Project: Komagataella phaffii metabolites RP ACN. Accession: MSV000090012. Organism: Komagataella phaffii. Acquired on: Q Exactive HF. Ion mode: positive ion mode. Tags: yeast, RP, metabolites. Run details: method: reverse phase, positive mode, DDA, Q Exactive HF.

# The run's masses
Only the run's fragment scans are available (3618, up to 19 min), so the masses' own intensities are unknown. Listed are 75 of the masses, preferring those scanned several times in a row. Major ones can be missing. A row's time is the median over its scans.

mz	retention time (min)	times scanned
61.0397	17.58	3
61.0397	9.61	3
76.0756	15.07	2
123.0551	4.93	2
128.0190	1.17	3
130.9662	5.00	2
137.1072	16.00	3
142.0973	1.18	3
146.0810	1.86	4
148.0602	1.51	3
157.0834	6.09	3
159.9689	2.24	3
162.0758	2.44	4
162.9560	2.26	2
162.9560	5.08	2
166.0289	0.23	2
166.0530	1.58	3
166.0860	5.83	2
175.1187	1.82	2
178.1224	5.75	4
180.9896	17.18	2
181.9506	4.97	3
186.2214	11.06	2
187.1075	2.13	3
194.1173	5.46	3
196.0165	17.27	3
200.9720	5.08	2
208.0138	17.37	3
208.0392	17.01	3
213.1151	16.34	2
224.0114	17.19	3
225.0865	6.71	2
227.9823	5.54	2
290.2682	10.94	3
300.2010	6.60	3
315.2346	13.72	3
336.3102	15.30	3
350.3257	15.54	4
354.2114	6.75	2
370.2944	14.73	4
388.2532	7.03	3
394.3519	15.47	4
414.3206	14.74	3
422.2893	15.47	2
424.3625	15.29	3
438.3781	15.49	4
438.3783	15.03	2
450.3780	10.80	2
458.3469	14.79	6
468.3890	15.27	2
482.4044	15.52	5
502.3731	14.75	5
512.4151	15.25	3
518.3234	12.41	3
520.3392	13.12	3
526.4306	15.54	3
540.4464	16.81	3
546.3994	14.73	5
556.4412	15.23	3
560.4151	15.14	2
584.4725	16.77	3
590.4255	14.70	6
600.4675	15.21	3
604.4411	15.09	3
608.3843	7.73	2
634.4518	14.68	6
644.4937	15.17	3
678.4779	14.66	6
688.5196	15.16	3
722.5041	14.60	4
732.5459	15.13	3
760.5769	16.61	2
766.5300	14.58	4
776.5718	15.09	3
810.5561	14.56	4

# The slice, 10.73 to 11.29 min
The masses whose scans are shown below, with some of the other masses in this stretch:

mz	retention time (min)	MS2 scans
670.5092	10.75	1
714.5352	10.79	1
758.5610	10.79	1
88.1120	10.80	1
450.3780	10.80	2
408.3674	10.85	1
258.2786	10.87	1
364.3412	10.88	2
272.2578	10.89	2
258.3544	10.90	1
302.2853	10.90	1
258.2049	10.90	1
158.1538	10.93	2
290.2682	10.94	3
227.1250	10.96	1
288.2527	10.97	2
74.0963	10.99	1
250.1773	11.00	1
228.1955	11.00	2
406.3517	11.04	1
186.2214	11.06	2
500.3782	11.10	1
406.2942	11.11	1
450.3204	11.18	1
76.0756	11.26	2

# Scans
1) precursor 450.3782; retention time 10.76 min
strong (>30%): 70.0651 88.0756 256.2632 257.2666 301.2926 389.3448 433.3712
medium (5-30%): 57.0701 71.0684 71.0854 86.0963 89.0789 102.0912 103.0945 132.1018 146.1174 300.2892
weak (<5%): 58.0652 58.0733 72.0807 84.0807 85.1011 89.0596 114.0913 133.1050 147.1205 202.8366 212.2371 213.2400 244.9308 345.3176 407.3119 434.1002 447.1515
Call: The ion is C24H52NO6+. A better scan would help confirm this.

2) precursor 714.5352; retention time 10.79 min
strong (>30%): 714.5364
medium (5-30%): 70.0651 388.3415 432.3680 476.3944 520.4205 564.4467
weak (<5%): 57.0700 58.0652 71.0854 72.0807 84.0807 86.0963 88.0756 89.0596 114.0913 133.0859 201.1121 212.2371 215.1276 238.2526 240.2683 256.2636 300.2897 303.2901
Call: Ion formula probably C36H76NO12+.
Assigned peaks: 714.5364 precursor; 564.4467 C30H62NO8+; 520.4205 C28H58NO7+; 476.3944 C26H54NO6+; 432.3680 C24H50NO5+; 388.3415 C22H46NO4+; 303.2901 C18H39O3+; 300.2897 C18H38NO2+; 256.2636 C16H34NO+; 240.2683 C16H34N+; 238.2526 C16H32N+; 215.1276 C11H19O4+; 212.2371 C14H30N+; 201.1121 C10H17O4+; 114.0913 C6H12NO+; 89.0596 C4H9O2+; 86.0963 C5H12N+; 84.0807 C5H10N+; 72.0807 C4H10N+; 71.0854 C5H11+; 70.0651 C4H8N+; 58.0652 C3H8N+; 57.0700 C4H9+
Structure candidates for C36H75NO12 [M+H]+, most likely first: 16% CCCCCCCCCCCCN(CCOCCOCCOCCOCCOCCO)CCOCCOCCOCCOCCOCCO (in silico); 84% not listed

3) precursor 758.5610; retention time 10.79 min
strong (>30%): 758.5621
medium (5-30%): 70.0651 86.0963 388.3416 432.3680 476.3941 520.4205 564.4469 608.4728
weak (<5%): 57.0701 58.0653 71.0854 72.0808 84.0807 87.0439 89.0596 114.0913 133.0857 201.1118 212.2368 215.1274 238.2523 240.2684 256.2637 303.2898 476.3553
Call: Ion formula probably C38H80NO13+.
Assigned peaks: 758.5621 precursor; 608.4728 C32H66NO9+; 564.4469 C30H62NO8+; 520.4205 C28H58NO7+; 476.3941 C26H54NO6+; 432.3680 C24H50NO5+; 388.3416 C22H46NO4+; 303.2898 C18H39O3+; 256.2637 C16H34NO+; 240.2684 C16H34N+; 238.2523 C16H32N+; 215.1274 C11H19O4+; 212.2368 C14H30N+; 201.1118 C10H17O4+; 133.0857 C6H13O3+; 114.0913 C6H12NO+; 89.0596 C4H9O2+; 86.0963 C5H12N+; 84.0807 C5H10N+; 72.0808 C4H10N+; 71.0854 C5H11+; 70.0651 C4H8N+; 58.0653 C3H8N+; 57.0701 C4H9+
Structure candidates for C38H79NO13 [M+H]+, most likely first: 9% CCCCCCCCCCCCN(CCOCCOCCOCCOCCO)CCOCCOCCOCCOCCOCCOCCOCCO (in silico); 5% CCCCCCCCCCCCN(CCOCCOCCOCCOCCOCCO)CCOCCOCCOCCOCCOCCOCCO (in silico); 86% not listed

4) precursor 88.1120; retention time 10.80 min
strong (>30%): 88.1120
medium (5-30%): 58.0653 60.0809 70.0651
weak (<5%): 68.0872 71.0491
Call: Ion C5H14N+, likely [M+H]+ of C5H13N; structure open.
Assigned peaks: 88.1120 precursor; 60.0809 C3H10N+ (loss of C2H4); 58.0653 C3H8N+ (loss of C2H6)
Structure candidates for C5H13N [M+H]+, most likely first: 6% N-ethylpropan-1-amine, CCCNCC; 6% N-ethylpropan-2-amine, CCNC(C)C; 6% Isoamylamine, CC(C)CCN; 5% Pentylamine, CCCCCN; 4% N,N-dimethylpropan-1-amine, CCCN(C)C; 73% not listed

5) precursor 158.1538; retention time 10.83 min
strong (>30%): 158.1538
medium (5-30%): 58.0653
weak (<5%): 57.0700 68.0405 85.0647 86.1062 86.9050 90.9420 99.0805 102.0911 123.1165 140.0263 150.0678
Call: Tentatively 2,2,6,6-Tetramethyl-4-piperidinol, CC1(C)CC(O)CC(C)(C)N1 or a related isomer (C9H19NO, [M+H]+).
Assigned peaks: 158.1538 precursor; 123.1165 C9H15+ (loss of H2O + NH3); 102.0911 C5H12NO+ (loss of C4H8); 99.0805 C6H11O+ (loss of C3H9N); 85.0647 C5H9O+ (loss of C4H11N); 58.0653 C3H8N+; 57.0700 C4H9+
Structure candidates for C9H19NO [M+H]+, most likely first: 44% 2,2,6,6-Tetramethyl-4-piperidinol, CC1(C)CC(O)CC(C)(C)N1; 56% not listed

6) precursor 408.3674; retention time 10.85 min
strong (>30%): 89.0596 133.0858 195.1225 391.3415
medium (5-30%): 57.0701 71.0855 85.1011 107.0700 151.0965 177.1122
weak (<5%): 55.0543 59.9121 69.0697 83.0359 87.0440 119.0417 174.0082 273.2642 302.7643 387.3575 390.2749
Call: Tentatively 2-[2-[2-(2-tetradecoxyethoxy)ethoxy]ethoxy]ethanol, CCCCCCCCCCCCCCOCCOCCOCCOCCO or a related isomer (C22H46O5, [M+NH4]+).
Assigned peaks: 391.3415 C22H47O5+ (loss of NH3); 195.1225 C8H19O5+; 151.0965 C6H15O4+; 107.0700 C4H11O3+; 87.0440 C4H7O2+; 85.1011 C6H13+; 71.0855 C5H11+; 57.0701 C4H9+
Structure candidates for C22H46O5 [M+NH4]+, most likely first: 40% 2-[2-[2-(2-tetradecoxyethoxy)ethoxy]ethoxy]ethanol, CCCCCCCCCCCCCCOCCOCCOCCOCCO; 60% not listed

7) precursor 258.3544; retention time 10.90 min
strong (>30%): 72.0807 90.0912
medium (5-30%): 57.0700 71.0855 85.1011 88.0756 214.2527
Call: Small ions: 57.0700 C4H9+.

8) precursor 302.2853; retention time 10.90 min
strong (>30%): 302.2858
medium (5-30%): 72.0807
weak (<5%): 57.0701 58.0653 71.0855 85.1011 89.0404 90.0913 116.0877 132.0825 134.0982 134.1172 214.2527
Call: Small ions: 90.0913 C4H12NO+, 72.0807 C4H10N+, 71.0855 C5H11+, 57.0701 C4H9+.

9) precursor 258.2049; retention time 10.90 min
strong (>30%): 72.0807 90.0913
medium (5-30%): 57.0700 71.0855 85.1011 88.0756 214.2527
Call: Small ions: 90.0913 C4H12NO+, 88.0756 C4H10NO+, 85.1011 C6H13+, 72.0807 C4H10N+, 71.0855 C5H11+, 57.0700 C4H9+.

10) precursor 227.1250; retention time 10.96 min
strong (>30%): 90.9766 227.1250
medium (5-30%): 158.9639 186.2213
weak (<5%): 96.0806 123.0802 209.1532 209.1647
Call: Ion formula probably C10H20NaO4+. This spectrum alone may not be enough to confirm it. Some main peaks are unassigned, so the spectrum may be mixed.

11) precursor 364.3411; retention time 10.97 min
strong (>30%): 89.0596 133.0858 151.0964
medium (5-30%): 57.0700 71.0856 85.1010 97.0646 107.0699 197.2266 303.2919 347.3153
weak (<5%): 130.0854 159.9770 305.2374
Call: Tentatively 2-[2-(2-tetradecoxyethoxy)ethoxy]ethanol, CCCCCCCCCCCCCCOCCOCCOCCO or a related isomer (C20H42O4, [M+NH4]+).
Assigned peaks: 347.3153 C20H43O4+ (loss of NH3); 197.2266 C14H29+; 151.0964 C6H15O4+; 107.0699 C4H11O3+; 97.0646 C6H9O+; 85.1010 C6H13+; 71.0856 C5H11+; 57.0700 C4H9+

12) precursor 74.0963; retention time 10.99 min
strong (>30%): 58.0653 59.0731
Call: Ion C4H12N+, likely [M+H]+ of C4H11N; structure open. Likely class: Organonitrogen compounds.
Assigned peaks: 58.0653 C3H8N+ (loss of CH4)

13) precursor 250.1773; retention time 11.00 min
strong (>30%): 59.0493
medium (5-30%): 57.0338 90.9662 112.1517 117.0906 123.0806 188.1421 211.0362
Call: Tentatively 13-aminotridec-8-enoic acid, NCCCCC=CCCCCCCC(=O)O or a related isomer (C13H25NO2, [M+Na]+). Likely class: Fatty Acyls. Another ion of the same compound would help confirm this.
Assigned peaks: 123.0806 C8H11O+; 117.0906 C6H13O2+; 59.0493 C3H7O+; 57.0338 C3H5O+

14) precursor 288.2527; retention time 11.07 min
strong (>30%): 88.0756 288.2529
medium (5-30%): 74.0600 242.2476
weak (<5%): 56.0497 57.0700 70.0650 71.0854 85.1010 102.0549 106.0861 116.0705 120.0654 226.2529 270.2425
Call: Ion C16H34NO3+, likely [M+H]+ of C16H33NO3; structure open.
Assigned peaks: 288.2529 precursor; 270.2425 C16H32NO2+ (loss of H2O); 242.2476 C15H32NO+ (loss of CH2O2); 120.0654 C4H10NO3+; 116.0705 C5H10NO2+; 106.0861 C4H12NO2+; 102.0549 C4H8NO2+; 88.0756 C4H10NO+; 85.1010 C6H13+; 74.0600 C3H8NO+; 71.0854 C5H11+; 70.0650 C4H8N+; 57.0700 C4H9+; 56.0497 C3H6N+
Structure candidates for C16H33NO3 [M+H]+, most likely first: 25% 2-[dodecyl(2-hydroxyethyl)amino]acetic acid, CCCCCCCCCCCCN(CCO)CC(=O)O; 75% not listed

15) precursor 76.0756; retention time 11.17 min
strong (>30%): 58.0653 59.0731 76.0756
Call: Ion C3H10NO+, likely [M+H]+ of C3H9NO; structure open.
Assigned peaks: 76.0756 precursor; 58.0653 C3H8N+ (loss of H2O)
Structure candidates for C3H9NO [M+H]+, most likely first: 21% Trimethylamine N-oxide, C[N+](C)(C)[O-]; 79% not listed

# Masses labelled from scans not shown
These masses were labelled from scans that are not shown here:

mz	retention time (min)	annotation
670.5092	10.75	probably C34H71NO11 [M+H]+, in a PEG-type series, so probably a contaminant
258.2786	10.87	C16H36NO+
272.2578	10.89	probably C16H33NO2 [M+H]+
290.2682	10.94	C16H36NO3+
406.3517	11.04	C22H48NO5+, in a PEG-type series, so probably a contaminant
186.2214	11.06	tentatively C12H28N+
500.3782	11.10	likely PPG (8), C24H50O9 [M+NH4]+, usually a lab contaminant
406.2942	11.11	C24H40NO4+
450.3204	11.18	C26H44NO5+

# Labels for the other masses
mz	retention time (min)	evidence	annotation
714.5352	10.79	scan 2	tentatively C36H76NO12+, in a PEG-type series, so probably a contaminant
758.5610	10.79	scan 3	tentatively C38H80NO13+, in a PEG-type series, so probably a contaminant
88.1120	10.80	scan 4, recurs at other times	probably C5H13N [M+H]+ (perhaps background, or a peak's tail)
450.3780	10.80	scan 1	probably C24H52NO6+, in a PEG-type series, so probably a contaminant
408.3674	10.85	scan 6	tentatively 2-[2-[2-(2-tetradecoxyethoxy)ethoxy]ethoxy]ethanol or an isomer, C22H46O5 [M+NH4]+, usually a lab contaminant
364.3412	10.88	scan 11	tentatively 2-[2-(2-tetradecoxyethoxy)ethoxy]ethanol or an isomer, C20H42O4 [M+NH4]+, usually a lab contaminant
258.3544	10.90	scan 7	not assigned
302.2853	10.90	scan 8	not assigned
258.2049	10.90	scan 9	not assigned
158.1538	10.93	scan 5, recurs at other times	tentatively 2,2,6,6-Tetramethyl-4-piperidinol or an isomer, C9H19NO [M+H]+, usually a lab contaminant (perhaps background, or a peak's tail)
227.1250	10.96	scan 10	tentatively C10H20NaO4+ (the spectrum may be mixed)
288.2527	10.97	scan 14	probably C16H33NO3 [M+H]+
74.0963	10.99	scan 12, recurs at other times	probably C4H11N [M+H]+ (perhaps background, or a peak's tail)
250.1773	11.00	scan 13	tentatively 13-aminotridec-8-enoic acid or an isomer, C13H25NO2 [M+Na]+
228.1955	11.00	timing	probably [M+H]+ of the molecule that gives 250.1773 (tentatively 13-aminotridec-8-enoic acid or an isomer)
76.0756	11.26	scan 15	probably C3H9NO [M+H]+

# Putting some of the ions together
- At 11.00 min, 2 masses probably come from one molecule, tentatively 13-aminotridec-8-enoic acid or an isomer (C13H25NO2): 250.1773 [M+Na]+ and 228.1955 [M+H]+.